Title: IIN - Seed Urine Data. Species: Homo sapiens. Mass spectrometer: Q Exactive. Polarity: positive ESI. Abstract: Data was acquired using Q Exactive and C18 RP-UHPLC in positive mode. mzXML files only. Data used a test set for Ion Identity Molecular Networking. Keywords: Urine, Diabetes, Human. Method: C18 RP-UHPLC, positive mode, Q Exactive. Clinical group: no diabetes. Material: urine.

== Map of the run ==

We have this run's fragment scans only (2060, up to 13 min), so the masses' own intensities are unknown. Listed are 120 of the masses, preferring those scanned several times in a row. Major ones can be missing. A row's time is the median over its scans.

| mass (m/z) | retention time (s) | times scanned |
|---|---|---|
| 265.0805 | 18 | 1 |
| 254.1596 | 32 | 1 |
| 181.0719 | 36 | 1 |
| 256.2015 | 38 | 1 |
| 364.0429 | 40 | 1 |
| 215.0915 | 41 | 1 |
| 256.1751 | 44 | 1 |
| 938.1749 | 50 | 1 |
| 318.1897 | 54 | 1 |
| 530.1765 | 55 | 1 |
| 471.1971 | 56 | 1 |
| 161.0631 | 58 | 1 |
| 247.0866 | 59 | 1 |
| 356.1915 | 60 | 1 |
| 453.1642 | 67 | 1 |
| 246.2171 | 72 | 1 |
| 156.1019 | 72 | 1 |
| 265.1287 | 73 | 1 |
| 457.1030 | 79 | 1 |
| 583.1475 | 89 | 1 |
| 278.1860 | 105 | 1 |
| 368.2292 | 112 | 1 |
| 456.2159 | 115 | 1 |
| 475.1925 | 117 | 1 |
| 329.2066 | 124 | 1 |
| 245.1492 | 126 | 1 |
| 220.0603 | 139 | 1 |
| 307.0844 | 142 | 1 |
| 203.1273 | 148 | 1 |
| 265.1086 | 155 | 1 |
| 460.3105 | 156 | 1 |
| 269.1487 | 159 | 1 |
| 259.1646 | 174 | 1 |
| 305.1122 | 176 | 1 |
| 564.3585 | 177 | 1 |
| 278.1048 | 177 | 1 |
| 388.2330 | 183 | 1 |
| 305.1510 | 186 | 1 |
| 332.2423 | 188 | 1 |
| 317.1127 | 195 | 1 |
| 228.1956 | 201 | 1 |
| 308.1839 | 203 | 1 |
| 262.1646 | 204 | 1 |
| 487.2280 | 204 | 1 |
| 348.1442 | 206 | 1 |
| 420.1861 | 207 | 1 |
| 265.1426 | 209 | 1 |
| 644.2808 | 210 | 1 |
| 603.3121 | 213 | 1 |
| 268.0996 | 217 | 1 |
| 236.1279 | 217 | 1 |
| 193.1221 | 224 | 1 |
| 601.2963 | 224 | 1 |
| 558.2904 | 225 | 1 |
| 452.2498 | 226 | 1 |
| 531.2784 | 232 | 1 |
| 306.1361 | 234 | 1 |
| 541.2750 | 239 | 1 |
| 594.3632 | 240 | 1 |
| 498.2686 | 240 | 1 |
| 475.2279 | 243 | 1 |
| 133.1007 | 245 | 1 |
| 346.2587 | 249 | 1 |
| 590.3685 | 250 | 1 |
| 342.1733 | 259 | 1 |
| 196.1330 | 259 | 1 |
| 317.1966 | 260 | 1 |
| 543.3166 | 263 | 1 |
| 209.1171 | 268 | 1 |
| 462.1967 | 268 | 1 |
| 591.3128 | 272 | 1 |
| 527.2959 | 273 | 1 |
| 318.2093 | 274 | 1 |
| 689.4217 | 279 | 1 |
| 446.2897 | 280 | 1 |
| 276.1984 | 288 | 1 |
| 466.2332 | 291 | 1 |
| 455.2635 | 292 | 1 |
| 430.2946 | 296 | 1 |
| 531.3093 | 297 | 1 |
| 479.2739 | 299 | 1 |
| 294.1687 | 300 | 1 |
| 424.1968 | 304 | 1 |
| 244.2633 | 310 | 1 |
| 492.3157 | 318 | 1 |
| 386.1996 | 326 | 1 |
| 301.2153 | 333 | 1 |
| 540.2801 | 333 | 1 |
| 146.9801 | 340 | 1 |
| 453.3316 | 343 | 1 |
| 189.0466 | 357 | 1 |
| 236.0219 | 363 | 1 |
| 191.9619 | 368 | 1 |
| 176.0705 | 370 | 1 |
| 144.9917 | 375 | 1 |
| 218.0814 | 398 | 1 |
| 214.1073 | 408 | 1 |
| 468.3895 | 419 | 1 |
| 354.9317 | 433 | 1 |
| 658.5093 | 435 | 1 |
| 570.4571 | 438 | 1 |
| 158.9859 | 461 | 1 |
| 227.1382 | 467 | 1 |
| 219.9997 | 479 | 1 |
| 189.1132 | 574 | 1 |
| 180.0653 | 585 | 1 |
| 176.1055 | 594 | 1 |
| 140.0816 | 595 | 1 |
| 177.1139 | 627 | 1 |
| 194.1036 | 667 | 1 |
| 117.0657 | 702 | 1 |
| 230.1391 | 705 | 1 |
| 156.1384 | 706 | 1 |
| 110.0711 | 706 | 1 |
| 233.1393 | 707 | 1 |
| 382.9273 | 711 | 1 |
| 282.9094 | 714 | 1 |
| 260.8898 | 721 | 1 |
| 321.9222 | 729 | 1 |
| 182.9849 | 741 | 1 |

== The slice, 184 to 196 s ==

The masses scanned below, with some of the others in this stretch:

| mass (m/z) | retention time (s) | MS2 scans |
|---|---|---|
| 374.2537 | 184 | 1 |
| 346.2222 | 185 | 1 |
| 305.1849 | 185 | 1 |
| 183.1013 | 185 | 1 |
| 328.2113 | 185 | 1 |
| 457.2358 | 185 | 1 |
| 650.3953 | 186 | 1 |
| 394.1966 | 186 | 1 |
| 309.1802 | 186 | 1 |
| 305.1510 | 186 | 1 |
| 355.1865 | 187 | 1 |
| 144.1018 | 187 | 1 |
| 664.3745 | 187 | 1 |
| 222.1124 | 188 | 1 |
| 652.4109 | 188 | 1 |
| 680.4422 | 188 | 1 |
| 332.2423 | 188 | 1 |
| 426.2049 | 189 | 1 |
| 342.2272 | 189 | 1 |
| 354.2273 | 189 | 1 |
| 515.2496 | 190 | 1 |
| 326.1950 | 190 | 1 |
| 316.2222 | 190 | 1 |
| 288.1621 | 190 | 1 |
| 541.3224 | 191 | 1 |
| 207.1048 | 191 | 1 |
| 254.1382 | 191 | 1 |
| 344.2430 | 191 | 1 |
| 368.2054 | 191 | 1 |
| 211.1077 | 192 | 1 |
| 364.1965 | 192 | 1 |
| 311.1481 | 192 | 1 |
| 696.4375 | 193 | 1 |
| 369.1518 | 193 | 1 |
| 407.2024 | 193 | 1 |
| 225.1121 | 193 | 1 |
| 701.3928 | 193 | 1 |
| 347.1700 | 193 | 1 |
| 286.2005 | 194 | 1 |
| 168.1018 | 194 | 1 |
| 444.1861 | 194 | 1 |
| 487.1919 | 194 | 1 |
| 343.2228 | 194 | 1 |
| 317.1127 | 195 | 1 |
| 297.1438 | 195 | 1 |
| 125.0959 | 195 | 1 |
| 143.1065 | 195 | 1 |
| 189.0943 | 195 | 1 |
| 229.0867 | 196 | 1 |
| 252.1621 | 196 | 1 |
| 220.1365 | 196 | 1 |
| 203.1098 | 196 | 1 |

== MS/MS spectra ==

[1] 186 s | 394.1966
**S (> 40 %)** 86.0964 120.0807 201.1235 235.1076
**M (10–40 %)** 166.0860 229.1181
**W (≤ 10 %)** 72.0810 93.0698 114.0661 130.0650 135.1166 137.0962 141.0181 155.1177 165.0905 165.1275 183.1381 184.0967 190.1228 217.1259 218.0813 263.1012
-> Tentatively Leu-Phe-Asp, CC(C)CC(N)C(=O)NC(Cc1ccccc1)C(=O)NC(CC(=O)O)C(=O)O or a related isomer (C19H27N3O6, [M+H]+). Estimated probability 0.51.
Peak assignments:
- m/z 235.1076 C12H15N2O3+
- m/z 229.1181 C10H17N2O4+
- m/z 218.0813 C12H12NO3+
- m/z 201.1235 C9H17N2O3+
- m/z 190.1228 C12H16NO+
- m/z 184.0967 C9H14NO3+
- m/z 183.1381 C11H19O2+
- m/z 166.0860 C9H12NO2+
- m/z 165.1275 C11H17O+
- m/z 165.0905 C10H13O2+
- m/z 155.1177 C8H15N2O+
- m/z 141.0181 C6H5O4+
- m/z 137.0962 C9H13O+
- m/z 135.1166 C10H15+
- m/z 130.0650 C9H8N+
- m/z 120.0807 C8H10N+
- m/z 114.0661 C4H8N3O+
- m/z 93.0698 C7H9+
- m/z 86.0964 C5H12N+
- m/z 72.0810 C4H10N+

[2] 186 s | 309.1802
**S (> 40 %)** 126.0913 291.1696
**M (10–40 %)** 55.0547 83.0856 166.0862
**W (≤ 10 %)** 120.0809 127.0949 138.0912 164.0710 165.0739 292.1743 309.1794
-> Formula C16H24N2O4 ([M+H]+), rings plus double bonds: 6. No structure assigned.
Peak assignments:
- m/z 309.1794 precursor
- m/z 291.1696 C16H23N2O3+ (H2O lost)
- m/z 166.0862 C9H12NO2+
- m/z 164.0710 C9H10NO2+
- m/z 138.0912 C8H12NO+
- m/z 126.0913 C7H12NO+
- m/z 83.0856 C6H11+
- m/z 55.0547 C4H7+

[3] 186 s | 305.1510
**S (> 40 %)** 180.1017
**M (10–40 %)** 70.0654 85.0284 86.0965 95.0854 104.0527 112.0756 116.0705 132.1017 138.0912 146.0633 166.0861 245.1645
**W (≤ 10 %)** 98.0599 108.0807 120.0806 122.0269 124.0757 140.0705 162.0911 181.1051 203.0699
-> Fragments with one fitting formula: 140.0705 C7H10NO2+, 138.0912 C8H12NO+, 132.1017 C6H14NO2+, 124.0757 C7H10NO+, 120.0806 C8H10N+, 116.0705 C5H10NO2+, 112.0756 C6H10NO+, 108.0807 C7H10N+, 98.0599 C5H8NO+, 95.0854 C7H11+, 86.0965 C5H12N+, 85.0284 C4H5O2+, 70.0654 C4H8N+. No formula scored well. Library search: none.

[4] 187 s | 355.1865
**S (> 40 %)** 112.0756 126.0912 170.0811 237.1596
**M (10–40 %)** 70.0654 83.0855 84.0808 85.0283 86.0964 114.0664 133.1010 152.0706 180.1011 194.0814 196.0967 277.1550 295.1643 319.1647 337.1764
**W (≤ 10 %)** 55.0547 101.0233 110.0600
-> Best formula C17H26N2O6 as [M+H]+; not identified further.
Peak assignments:
- m/z 337.1764 C17H25N2O5+ (H2O lost)
- m/z 319.1647 C17H23N2O4+ (2 H2O lost)
- m/z 295.1643 C15H23N2O4+ (C2H4O2 lost)
- m/z 277.1550 C15H21N2O3+ (C2H6O3 lost)
- m/z 237.1596 C13H21N2O2+
- m/z 196.0967 C10H14NO3+
- m/z 194.0814 C10H12NO3+
- m/z 180.1011 C10H14NO2+
- m/z 170.0811 C8H12NO3+
- m/z 152.0706 C8H10NO2+
- m/z 133.1010 C10H13+
- m/z 126.0912 C7H12NO+
- m/z 112.0756 C6H10NO+
- m/z 110.0600 C6H8NO+
- m/z 101.0233 C4H5O3+
- m/z 86.0964 C5H12N+
- m/z 85.0283 C4H5O2+
- m/z 84.0808 C5H10N+
- m/z 83.0855 C6H11+
- m/z 70.0654 C4H8N+
- m/z 55.0547 C4H7+

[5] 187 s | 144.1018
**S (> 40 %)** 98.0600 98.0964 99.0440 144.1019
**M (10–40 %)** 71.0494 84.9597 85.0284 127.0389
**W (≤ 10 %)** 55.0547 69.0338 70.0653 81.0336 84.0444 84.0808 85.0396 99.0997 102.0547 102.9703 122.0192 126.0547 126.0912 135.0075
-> Ion formula C7H14NO2+; adduct and structure open. Estimated probability 1.00.
Peak assignments:
- m/z 144.1019 precursor
- m/z 126.0912 C7H12NO+ (H2O lost)
- m/z 102.0547 C4H8NO2+ (C3H6 lost)
- m/z 99.0440 C5H7O2+ (C2H7N lost)
- m/z 98.0964 C6H12N+ (CH2O2 lost)
- m/z 98.0600 C5H8NO+ (C2H6O lost)
- m/z 85.0284 C4H5O2+ (C3H9N lost)
- m/z 84.0808 C5H10N+ (C2H4O2 lost)
- m/z 84.0444 C4H6NO+ (C3H8O lost)
- m/z 81.0336 C5H5O+
- m/z 71.0494 C4H7O+ (C3H7NO lost)
- m/z 70.0653 C4H8N+ (C3H6O2 lost)
- m/z 69.0338 C4H5O+ (C3H9NO lost)
- m/z 55.0547 C4H7+ (C3H7NO2 lost)

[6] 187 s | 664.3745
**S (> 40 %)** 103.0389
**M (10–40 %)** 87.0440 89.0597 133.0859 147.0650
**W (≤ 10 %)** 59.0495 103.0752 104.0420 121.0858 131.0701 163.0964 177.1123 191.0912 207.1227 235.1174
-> C28H58NO16+; most likely C28H54O16 as [M+NH4]+. No structure assigned. Estimated probability 0.97. Likely class: Carboxylic acids and derivatives.
Peak assignments:
- m/z 235.1174 C10H19O6+
- m/z 191.0912 C8H15O5+
- m/z 147.0650 C6H11O4+
- m/z 133.0859 C6H13O3+
- m/z 131.0701 C6H11O3+
- m/z 103.0752 C5H11O2+
- m/z 103.0389 C4H7O3+
- m/z 89.0597 C4H9O2+
- m/z 87.0440 C4H7O2+
- m/z 59.0495 C3H7O+
Possible structures for C28H54O16 [M+NH4]+ (probability):
- COC(=O)CCOCCOCCOCCOCCOCCOCCOCCOCCOCCOCCOCCOCC(=O)O, p=23%
- CC(=O)OCCOCCOCCOCCOCCOCCOCCOCCOCCOCCOCCOCCOCC(=O)O, p=11%
- COC(=O)COCCOCCOCCOCCOCCOCCOCCOCCOCCOCCOCCOCC(=O)OC, p=9%
- COC(=O)CCOCCOCCOCCOCCOCCOCCOCCOCCOCCOCCOCCOC(=O)OC (in silico), p=3%
- not listed, p=54%

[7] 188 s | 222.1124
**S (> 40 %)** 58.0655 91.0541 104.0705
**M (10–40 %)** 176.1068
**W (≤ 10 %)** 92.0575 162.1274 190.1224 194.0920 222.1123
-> C12H16NO3+; most likely C12H15NO3 as [M+H]+. No structure assigned. Estimated probability 0.97.
Peak assignments:
- m/z 222.1123 precursor
- m/z 176.1068 C11H14NO+ (CH2O2 lost)
- m/z 104.0705 C4H10NO2+
- m/z 91.0541 C7H7+
- m/z 58.0655 C3H8N+

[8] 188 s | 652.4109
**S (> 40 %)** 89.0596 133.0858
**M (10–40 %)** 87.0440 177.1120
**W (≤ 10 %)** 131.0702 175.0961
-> Formula C28H58O15, ion [M+NH4]+. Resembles HO-PEG14-OH (OCCOCCOCCOCCOCCOCCOCCOCCOCCOCCOCCOCCOCCOCCO) but not peak for peak; possibly an isomer.
Peak assignments:
- m/z 177.1120 C8H17O4+
- m/z 175.0961 C8H15O4+
- m/z 133.0858 C6H13O3+
- m/z 131.0702 C6H11O3+
- m/z 89.0596 C4H9O2+
- m/z 87.0440 C4H7O2+

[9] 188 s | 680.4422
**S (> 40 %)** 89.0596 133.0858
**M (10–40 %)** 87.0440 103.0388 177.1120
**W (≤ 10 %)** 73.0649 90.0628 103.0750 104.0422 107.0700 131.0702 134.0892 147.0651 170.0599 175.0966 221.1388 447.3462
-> C30H66NO15+; most likely C30H62O15 as [M+NH4]+. No structure assigned. Estimated probability 0.86.
Peak assignments:
- m/z 177.1120 C8H17O4+
- m/z 133.0858 C6H13O3+
- m/z 131.0702 C6H11O3+
- m/z 103.0388 C4H7O3+
- m/z 89.0596 C4H9O2+
- m/z 87.0440 C4H7O2+
Possible structures for C30H62O15 [M+NH4]+ (probability):
- CCOCCOCCOCCOCCOCCOCCOCCOCCOCCOCCOCCOCCOCCOCCO, p=43%
- OCCOCCOCCOCCOCCOCCOCCCCOCCOCCOCCOCCOCCOCCOCCO, p=17%
- not listed, p=40%

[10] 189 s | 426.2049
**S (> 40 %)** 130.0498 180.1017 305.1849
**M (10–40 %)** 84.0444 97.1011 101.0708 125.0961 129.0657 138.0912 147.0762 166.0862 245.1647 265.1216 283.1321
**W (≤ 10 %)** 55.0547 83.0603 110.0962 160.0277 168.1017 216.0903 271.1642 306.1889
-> Fragments with one fitting formula: 147.0762 C5H11N2O3+, 138.0912 C8H12NO+, 130.0498 C5H8NO3+, 129.0657 C5H9N2O2+, 125.0961 C8H13O+, 110.0962 C7H12N+, 101.0708 C4H9N2O+, 97.1011 C7H13+, 84.0444 C4H6NO+, 83.0603 C4H7N2+, 55.0547 C4H7+. Candidate ion formulas, none certain: C20H32N3O5S+, score 0.29. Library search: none.

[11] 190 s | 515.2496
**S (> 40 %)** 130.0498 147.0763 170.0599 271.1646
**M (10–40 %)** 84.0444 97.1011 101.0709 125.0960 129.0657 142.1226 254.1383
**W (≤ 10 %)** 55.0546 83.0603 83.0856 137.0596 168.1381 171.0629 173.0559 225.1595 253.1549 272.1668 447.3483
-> Tentative composition C26H35N4O7+. Estimated probability 0.81.
Peak assignments:
- m/z 271.1646 C13H23N2O4+
- m/z 254.1383 C13H20NO4+
- m/z 170.0599 C11H8NO+
- m/z 168.1381 C10H18NO+
- m/z 147.0763 C5H11N2O3+
- m/z 142.1226 C8H16NO+
- m/z 137.0596 C8H9O2+
- m/z 130.0498 C5H8NO3+
- m/z 129.0657 C5H9N2O2+
- m/z 125.0960 C8H13O+
- m/z 101.0709 C4H9N2O+
- m/z 97.1011 C7H13+
- m/z 84.0444 C4H6NO+
- m/z 83.0603 C4H7N2+
- m/z 55.0546 C4H7+

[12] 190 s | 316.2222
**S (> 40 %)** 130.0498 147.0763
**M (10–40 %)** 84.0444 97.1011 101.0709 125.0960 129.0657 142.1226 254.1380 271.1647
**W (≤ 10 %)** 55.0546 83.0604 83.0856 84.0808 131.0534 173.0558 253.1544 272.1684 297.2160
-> C15H30N3O4+; most likely C15H26N2O4 as [M+NH4]+. No structure assigned. Estimated probability 0.77. Likely class: Carboxylic acids and derivatives.
Peak assignments:
- m/z 271.1647 C13H23N2O4+ (C2H7N lost)
- m/z 147.0763 C5H11N2O3+
- m/z 142.1226 C8H16NO+
- m/z 130.0498 C5H8NO3+
- m/z 129.0657 C5H9N2O2+
- m/z 125.0960 C8H13O+
- m/z 101.0709 C4H9N2O+
- m/z 97.1011 C7H13+
- m/z 84.0808 C5H10N+
- m/z 84.0444 C4H6NO+
- m/z 83.0604 C4H7N2+
- m/z 55.0546 C4H7+

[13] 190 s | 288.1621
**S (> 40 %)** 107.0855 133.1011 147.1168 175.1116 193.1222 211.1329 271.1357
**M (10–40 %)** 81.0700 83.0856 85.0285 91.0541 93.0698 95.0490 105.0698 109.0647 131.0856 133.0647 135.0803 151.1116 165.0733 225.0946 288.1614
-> The ion is best explained as C14H26NO3S+.
Peak assignments:
- m/z 288.1614 precursor
- m/z 271.1357 C14H23O3S+ (NH3 lost)
- m/z 225.0946 C12H17O2S+
- m/z 211.1329 C12H19O3+ (C2H7NS lost)
- m/z 193.1222 C12H17O2+
- m/z 175.1116 C12H15O+
- m/z 151.1116 C10H15O+
- m/z 147.1168 C11H15+
- m/z 135.0803 C9H11O+
- m/z 133.1011 C10H13+
- m/z 133.0647 C9H9O+
- m/z 131.0856 C10H11+
- m/z 109.0647 C7H9O+
- m/z 107.0855 C8H11+
- m/z 105.0698 C8H9+
- m/z 95.0490 C6H7O+
- m/z 93.0698 C7H9+
- m/z 91.0541 C7H7+
- m/z 85.0285 C4H5O2+
- m/z 83.0856 C6H11+
- m/z 81.0700 C6H9+

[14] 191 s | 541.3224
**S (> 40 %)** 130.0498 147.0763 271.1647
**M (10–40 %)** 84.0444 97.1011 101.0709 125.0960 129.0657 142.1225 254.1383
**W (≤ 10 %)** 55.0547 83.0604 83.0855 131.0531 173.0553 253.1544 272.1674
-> Tentative composition C26H45N4O8+. Estimated probability 0.85.
Peak assignments:
- m/z 271.1647 C13H23N2O4+
- m/z 254.1383 C13H20NO4+
- m/z 147.0763 C5H11N2O3+
- m/z 142.1225 C8H16NO+
- m/z 130.0498 C5H8NO3+
- m/z 129.0657 C5H9N2O2+
- m/z 125.0960 C8H13O+
- m/z 101.0709 C4H9N2O+
- m/z 97.1011 C7H13+
- m/z 84.0444 C4H6NO+
- m/z 83.0604 C4H7N2+
- m/z 55.0547 C4H7+

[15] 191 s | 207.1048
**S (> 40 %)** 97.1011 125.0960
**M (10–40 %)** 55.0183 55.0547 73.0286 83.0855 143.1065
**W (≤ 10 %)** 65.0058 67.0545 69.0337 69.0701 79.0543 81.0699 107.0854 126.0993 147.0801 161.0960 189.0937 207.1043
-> Ion formula C9H19O3S+; adduct and structure open. Estimated probability 0.97.
Peak assignments:
- m/z 207.1043 precursor
- m/z 189.0937 C9H17O2S+ (H2O lost)
- m/z 143.1065 C8H15O2+ (CH4OS lost)
- m/z 125.0960 C8H13O+
- m/z 107.0854 C8H11+
- m/z 97.1011 C7H13+
- m/z 83.0855 C6H11+
- m/z 81.0699 C6H9+
- m/z 79.0543 C6H7+
- m/z 73.0286 C3H5O2+
- m/z 69.0701 C5H9+
- m/z 67.0545 C5H7+
- m/z 65.0058 CH5OS+
- m/z 55.0547 C4H7+
- m/z 55.0183 C3H3O+

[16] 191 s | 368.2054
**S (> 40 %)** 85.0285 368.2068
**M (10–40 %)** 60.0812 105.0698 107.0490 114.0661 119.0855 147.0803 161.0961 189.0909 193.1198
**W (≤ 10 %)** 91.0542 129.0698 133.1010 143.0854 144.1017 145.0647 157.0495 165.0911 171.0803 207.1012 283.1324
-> A weak lead: CAR 12:4;O2, C19H29NO6, [M+H]+. Estimated probability 0.51.
Peak assignments:
- m/z 368.2068 precursor
- m/z 283.1324 C18H19O3+
- m/z 207.1012 C12H15O3+
- m/z 189.0909 C12H13O2+
- m/z 171.0803 C12H11O+
- m/z 165.0911 C10H13O2+
- m/z 161.0961 C11H13O+
- m/z 157.0495 C7H9O4+
- m/z 147.0803 C10H11O+
- m/z 145.0647 C10H9O+
- m/z 144.1017 C7H14NO2+
- m/z 143.0854 C11H11+
- m/z 133.1010 C10H13+
- m/z 129.0698 C10H9+
- m/z 119.0855 C9H11+
- m/z 107.0490 C7H7O+
- m/z 105.0698 C8H9+
- m/z 91.0542 C7H7+
- m/z 85.0285 C4H5O2+
- m/z 60.0812 C3H10N+

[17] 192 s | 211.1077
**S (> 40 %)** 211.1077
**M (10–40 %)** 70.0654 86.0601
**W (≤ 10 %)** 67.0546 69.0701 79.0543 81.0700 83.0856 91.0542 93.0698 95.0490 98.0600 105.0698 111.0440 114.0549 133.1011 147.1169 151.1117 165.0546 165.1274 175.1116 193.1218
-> Tentatively Cyclic-Pro-hyp, O=C1C2CC(O)CN2C(=O)C2CCCN12 or a related isomer (C10H14N2O3, [M+H]+). Estimated probability 0.50.
Peak assignments:
- m/z 211.1077 precursor
- m/z 165.0546 C9H9O3+ (CH6N2 lost)
- m/z 114.0549 C5H8NO2+ (C5H7NO lost)
- m/z 111.0440 C6H7O2+
- m/z 105.0698 C8H9+
- m/z 98.0600 C5H8NO+
- m/z 95.0490 C6H7O+
- m/z 93.0698 C7H9+
- m/z 91.0542 C7H7+
- m/z 86.0601 C4H8NO+
- m/z 83.0856 C6H11+
- m/z 81.0700 C6H9+
- m/z 79.0543 C6H7+
- m/z 70.0654 C4H8N+
- m/z 69.0701 C5H9+
- m/z 67.0546 C5H7+
Possible structures for C10H14N2O3 [M+H]+ (probability):
- Cyclic-Pro-hyp, O=C1C2CC(O)CN2C(=O)C2CCCN12, p=43%
- not listed, p=57%

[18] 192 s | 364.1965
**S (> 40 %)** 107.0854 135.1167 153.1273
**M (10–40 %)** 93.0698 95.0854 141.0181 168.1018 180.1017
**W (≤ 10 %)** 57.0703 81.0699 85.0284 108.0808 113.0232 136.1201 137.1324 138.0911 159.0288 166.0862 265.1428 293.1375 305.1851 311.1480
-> Ion formula C16H30NO8+; adduct and structure open. Estimated probability 1.00.
Peak assignments:
- m/z 311.1480 C16H23O6+ (2 H2O + NH3 lost)
- m/z 293.1375 C16H21O5+
- m/z 265.1428 C15H21O4+
- m/z 180.1017 C10H14NO2+
- m/z 168.1018 C9H14NO2+
- m/z 166.0862 C9H12NO2+
- m/z 159.0288 C6H7O5+
- m/z 153.1273 C10H17O+
- m/z 141.0181 C6H5O4+
- m/z 135.1167 C10H15+
- m/z 113.0232 C5H5O3+
- m/z 107.0854 C8H11+
- m/z 95.0854 C7H11+
- m/z 93.0698 C7H9+
- m/z 85.0284 C4H5O2+
- m/z 81.0699 C6H9+
- m/z 57.0703 C4H9+

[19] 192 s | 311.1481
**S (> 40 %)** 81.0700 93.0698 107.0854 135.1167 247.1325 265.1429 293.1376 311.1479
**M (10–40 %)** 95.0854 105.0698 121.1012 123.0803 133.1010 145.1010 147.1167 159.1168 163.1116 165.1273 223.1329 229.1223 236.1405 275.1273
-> Ion formula C16H23O6+; adduct and structure open. Estimated probability 1.00.
Peak assignments:
- m/z 311.1479 precursor
- m/z 293.1376 C16H21O5+ (H2O lost)
- m/z 275.1273 C16H19O4+ (2 H2O lost)
- m/z 265.1429 C15H21O4+ (CH2O2 lost)
- m/z 247.1325 C15H19O3+ (CH2O2 + H2O lost)
- m/z 236.1405 C14H20O3+•
- m/z 229.1223 C15H17O2+
- m/z 223.1329 C13H19O3+ (C3H4O3 lost)
- m/z 165.1273 C11H17O+
- m/z 163.1116 C11H15O+
- m/z 159.1168 C12H15+
- m/z 147.1167 C11H15+
- m/z 145.1010 C11H13+
- m/z 135.1167 C10H15+
- m/z 133.1010 C10H13+
- m/z 123.0803 C8H11O+
- m/z 121.1012 C9H13+
- m/z 107.0854 C8H11+
- m/z 105.0698 C8H9+
- m/z 95.0854 C7H11+
- m/z 93.0698 C7H9+
- m/z 81.0700 C6H9+
Possible structures for C16H22O6 [M+H]+ (probability):
- CC1=C(C(=O)O)OC2OC3(C)CCC4C(C)CCC1C24OO3, p=18%
- CC1CCC2C(C3CO3)C(=O)OC3OC4(C)CCC1C32OO4, p=9%
- not listed, p=73%

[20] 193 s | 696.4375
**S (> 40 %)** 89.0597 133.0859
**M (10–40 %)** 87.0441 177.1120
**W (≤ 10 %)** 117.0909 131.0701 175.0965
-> [M+NH4]+ of C30H62O16, probably HO-PEG15-OH, OCCOCCOCCOCCOCCOCCOCCOCCOCCOCCOCCOCCOCCOCCOCCO. Estimated probability 0.89.
Peak assignments:
- m/z 177.1120 C8H17O4+ (*CCOCCOCCOCCO)
- m/z 133.0859 C6H13O3+ (*CCOCCOCCO)
- m/z 131.0701 C6H11O3+
- m/z 89.0597 C4H9O2+ (*CCOCCO)
- m/z 87.0441 C4H7O2+
Possible structures for C30H62O16 [M+NH4]+ (probability):
- HO-PEG15-OH, OCCOCCOCCOCCOCCOCCOCCOCCOCCOCCOCCOCCOCCOCCOCCO, p=89%
- not listed, p=11%

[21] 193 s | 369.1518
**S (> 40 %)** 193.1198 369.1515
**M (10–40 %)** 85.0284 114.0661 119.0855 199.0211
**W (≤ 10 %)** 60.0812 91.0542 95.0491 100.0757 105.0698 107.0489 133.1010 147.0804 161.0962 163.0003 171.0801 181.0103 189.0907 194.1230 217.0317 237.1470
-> C16H26NaO8+; most likely C16H26O8 as [M+Na]+. No structure assigned. A better scan would help confirm this. Estimated probability 0.90.
Peak assignments:
- m/z 369.1515 precursor
- m/z 199.0211 C6H8NaO6+
- m/z 193.1198 C10H18NaO2+
- m/z 189.0907 C12H13O2+
- m/z 161.0962 C11H13O+
- m/z 147.0804 C10H11O+
- m/z 133.1010 C10H13+
- m/z 119.0855 C9H11+
- m/z 105.0698 C8H9+
- m/z 91.0542 C7H7+
- m/z 85.0284 C4H5O2+

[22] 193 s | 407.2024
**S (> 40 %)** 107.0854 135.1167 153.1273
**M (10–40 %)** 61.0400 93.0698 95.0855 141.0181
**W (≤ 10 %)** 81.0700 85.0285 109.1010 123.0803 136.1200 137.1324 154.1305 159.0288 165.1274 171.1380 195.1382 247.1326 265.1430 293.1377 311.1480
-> Fragments with one fitting formula: 153.1273 C10H17O+, 137.1324 C10H17+, 135.1167 C10H15+, 107.0854 C8H11+, 95.0855 C7H11+, 93.0698 C7H9+, 81.0700 C6H9+. Candidate ion formulas, none certain: C17H31N2O9+, score 0.44. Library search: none.

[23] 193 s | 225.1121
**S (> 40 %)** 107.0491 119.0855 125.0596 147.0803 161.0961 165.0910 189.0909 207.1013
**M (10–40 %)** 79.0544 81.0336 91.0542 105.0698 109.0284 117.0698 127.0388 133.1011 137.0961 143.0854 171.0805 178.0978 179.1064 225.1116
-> Ion formula C12H17O4+; adduct and structure open. Estimated probability 1.00.
Peak assignments:
- m/z 225.1116 precursor
- m/z 207.1013 C12H15O3+ (H2O lost)
- m/z 189.0909 C12H13O2+ (2 H2O lost)
- m/z 179.1064 C11H15O2+ (CH2O2 lost)
- m/z 178.0978 C11H14O2+•
- m/z 171.0805 C12H11O+ (3 H2O lost)
- m/z 165.0910 C10H13O2+ (C2H4O2 lost)
- m/z 161.0961 C11H13O+ (CH2O2 + H2O lost)
- m/z 147.0803 C10H11O+ (C2H6O3 lost)
- m/z 143.0854 C11H11+
- m/z 137.0961 C9H13O+ (C3H4O3 lost)
- m/z 133.1011 C10H13+ (C2H4O4 lost)
- m/z 127.0388 C6H7O3+ (C6H10O lost)
- m/z 125.0596 C7H9O2+
- m/z 119.0855 C9H11+
- m/z 117.0698 C9H9+
- m/z 109.0284 C6H5O2+
- m/z 107.0491 C7H7O+
- m/z 105.0698 C8H9+
- m/z 91.0542 C7H7+
- m/z 81.0336 C5H5O+
- m/z 79.0544 C6H7+

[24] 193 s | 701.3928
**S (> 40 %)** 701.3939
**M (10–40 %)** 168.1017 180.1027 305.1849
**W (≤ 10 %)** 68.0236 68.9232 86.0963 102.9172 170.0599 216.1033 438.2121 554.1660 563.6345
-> Comes out with scan 20, and the two masses fit one molecule, C30H62O16, as [M+NH4]+ there and [M+Na]+ here. Without that clue: Fragments with one fitting formula: 86.0963 C5H12N+, 68.0236 C2H2N3+. Candidate ion formulas, none certain: C38H50FN8O4+, score 0.26. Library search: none.

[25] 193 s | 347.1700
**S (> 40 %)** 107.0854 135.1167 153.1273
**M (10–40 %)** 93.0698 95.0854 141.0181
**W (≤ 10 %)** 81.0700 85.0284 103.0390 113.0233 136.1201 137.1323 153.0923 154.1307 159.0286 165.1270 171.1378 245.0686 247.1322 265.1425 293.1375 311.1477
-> Appears at about the same time as scan 21, and together they fit one molecule, C16H26O8, as [M+Na]+ there and [M+H]+ here. That would make the ion C16H27O8+.
Peak assignments:
- m/z 265.1425 C15H21O4+
- m/z 171.1378 C10H19O2+
- m/z 159.0286 C6H7O5+
- m/z 153.1273 C10H17O+
- m/z 141.0181 C6H5O4+
- m/z 137.1323 C10H17+
- m/z 135.1167 C10H15+
- m/z 107.0854 C8H11+
- m/z 95.0854 C7H11+
- m/z 93.0698 C7H9+
- m/z 85.0284 C4H5O2+
- m/z 81.0700 C6H9+

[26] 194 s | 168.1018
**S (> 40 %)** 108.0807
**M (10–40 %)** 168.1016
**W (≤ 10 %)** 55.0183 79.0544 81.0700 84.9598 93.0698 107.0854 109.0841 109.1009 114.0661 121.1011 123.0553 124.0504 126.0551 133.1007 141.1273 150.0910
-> C9H14NO2+; most likely C9H13NO2 as [M+H]+. No structure assigned. Estimated probability 0.87.
Peak assignments:
- m/z 168.1016 precursor
- m/z 150.0910 C9H12NO+ (H2O lost)
- m/z 108.0807 C7H10N+ (C2H4O2 lost)
- m/z 107.0854 C8H11+ (CH3NO2 lost)

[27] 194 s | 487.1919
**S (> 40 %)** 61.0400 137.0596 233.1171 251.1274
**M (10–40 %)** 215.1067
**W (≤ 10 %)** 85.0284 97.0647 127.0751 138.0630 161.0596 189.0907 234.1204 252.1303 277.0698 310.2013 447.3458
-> Candidate ion formulas, none certain: C21H31N2O11+, score 0.68. If C21H31N2O11+: fragments: 251.1274 C14H19O4+, 233.1171 C14H17O3+, 215.1067 C14H15O2+, 189.0907 C12H13O2+, 161.0596 C10H9O2+, 137.0596 C8H9O2+, 97.0647 C6H9O+, 85.0284 C4H5O2+. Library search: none.

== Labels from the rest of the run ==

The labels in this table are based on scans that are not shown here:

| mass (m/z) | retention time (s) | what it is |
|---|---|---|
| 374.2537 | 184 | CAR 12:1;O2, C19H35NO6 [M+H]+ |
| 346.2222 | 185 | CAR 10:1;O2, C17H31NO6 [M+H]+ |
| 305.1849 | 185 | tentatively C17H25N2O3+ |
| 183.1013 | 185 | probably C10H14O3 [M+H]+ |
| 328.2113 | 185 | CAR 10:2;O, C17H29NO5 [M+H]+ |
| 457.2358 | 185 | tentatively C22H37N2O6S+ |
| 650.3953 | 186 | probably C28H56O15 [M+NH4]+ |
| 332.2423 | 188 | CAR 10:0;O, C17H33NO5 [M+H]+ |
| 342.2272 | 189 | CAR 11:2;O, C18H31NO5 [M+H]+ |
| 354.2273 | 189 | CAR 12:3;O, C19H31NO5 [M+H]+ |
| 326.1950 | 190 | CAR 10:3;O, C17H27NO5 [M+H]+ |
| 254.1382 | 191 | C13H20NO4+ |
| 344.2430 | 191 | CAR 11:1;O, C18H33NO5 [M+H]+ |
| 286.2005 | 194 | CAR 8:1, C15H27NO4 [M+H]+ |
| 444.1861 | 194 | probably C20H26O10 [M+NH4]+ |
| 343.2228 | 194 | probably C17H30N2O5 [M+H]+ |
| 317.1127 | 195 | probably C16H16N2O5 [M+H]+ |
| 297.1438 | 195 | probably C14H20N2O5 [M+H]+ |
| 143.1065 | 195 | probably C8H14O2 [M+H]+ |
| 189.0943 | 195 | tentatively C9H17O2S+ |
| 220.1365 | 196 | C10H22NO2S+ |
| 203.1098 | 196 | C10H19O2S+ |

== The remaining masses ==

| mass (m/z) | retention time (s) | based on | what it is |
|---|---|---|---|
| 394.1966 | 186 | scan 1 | tentatively Leu-Phe-Asp or an isomer, C19H27N3O6 [M+H]+ |
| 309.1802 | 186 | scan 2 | probably C16H24N2O4 [M+H]+ |
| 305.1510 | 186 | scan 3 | unknown |
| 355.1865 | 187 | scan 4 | probably C17H26N2O6 [M+H]+ |
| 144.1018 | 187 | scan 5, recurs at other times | C7H14NO2+ (perhaps background, or a peak's tail) |
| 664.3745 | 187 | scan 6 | probably C28H54O16 [M+NH4]+ |
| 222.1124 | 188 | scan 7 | probably C12H15NO3 [M+H]+ |
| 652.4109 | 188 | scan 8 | tentatively HO-PEG14-OH or an isomer, C28H58O15 [M+NH4]+, usually a lab contaminant |
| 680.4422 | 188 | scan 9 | probably C30H62O15 [M+NH4]+, in a PEG-type series, so probably a contaminant |
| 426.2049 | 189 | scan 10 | unknown |
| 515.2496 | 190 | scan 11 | tentatively C26H35N4O7+ |
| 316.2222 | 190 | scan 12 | probably C15H26N2O4 [M+NH4]+ |
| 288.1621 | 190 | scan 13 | C14H26NO3S+ |
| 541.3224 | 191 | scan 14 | tentatively C26H45N4O8+ |
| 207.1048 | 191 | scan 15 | C9H19O3S+ |
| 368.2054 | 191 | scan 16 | tentatively CAR 12:4;O2, C19H29NO6 [M+H]+ |
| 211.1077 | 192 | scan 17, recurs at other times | tentatively Cyclic-Pro-hyp or an isomer, C10H14N2O3 [M+H]+ (perhaps background, or a peak's tail) |
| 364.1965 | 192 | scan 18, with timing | probably [M+NH4]+ of the molecule that gives 347.1700 (C16H26O8) |
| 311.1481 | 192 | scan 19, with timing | probably [M+H-2H2O]+ of the molecule that gives 347.1700 (C16H26O8) |
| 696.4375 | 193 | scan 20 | likely HO-PEG15-OH, C30H62O16 [M+NH4]+, usually a lab contaminant |
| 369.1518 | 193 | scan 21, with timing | probably [M+Na]+ of the molecule that gives 347.1700 (C16H26O8) |
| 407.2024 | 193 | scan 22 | unknown |
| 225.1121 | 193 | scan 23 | C12H17O4+ |
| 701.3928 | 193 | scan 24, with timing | probably [M+Na]+ of the molecule that gives 696.4375 (likely HO-PEG15-OH), usually a lab contaminant |
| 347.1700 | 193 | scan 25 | probably C16H26O8 [M+H]+ |
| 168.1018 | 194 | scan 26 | probably C9H13NO2 [M+H]+ |
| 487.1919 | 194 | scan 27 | unknown |
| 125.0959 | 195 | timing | probably [M+H-H2O]+ of the molecule that gives 143.1065 (C8H14O2) |
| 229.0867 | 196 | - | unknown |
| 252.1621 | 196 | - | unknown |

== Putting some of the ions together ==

- At 193 s, 2 masses probably come from one molecule, likely HO-PEG15-OH (C30H62O16), usually a lab contaminant: 696.4375 [M+NH4]+ and 701.3928 [M+Na]+.
- At 193 s, 4 masses probably come from one molecule, C16H26O8: 347.1700 [M+H]+, 369.1518 [M+Na]+, 364.1965 [M+NH4]+ and 311.1481 [M+H-2H2O]+.
- At 195 s, 2 masses probably come from one molecule, C8H14O2: 143.1065 [M+H]+ and 125.0959 [M+H-H2O]+.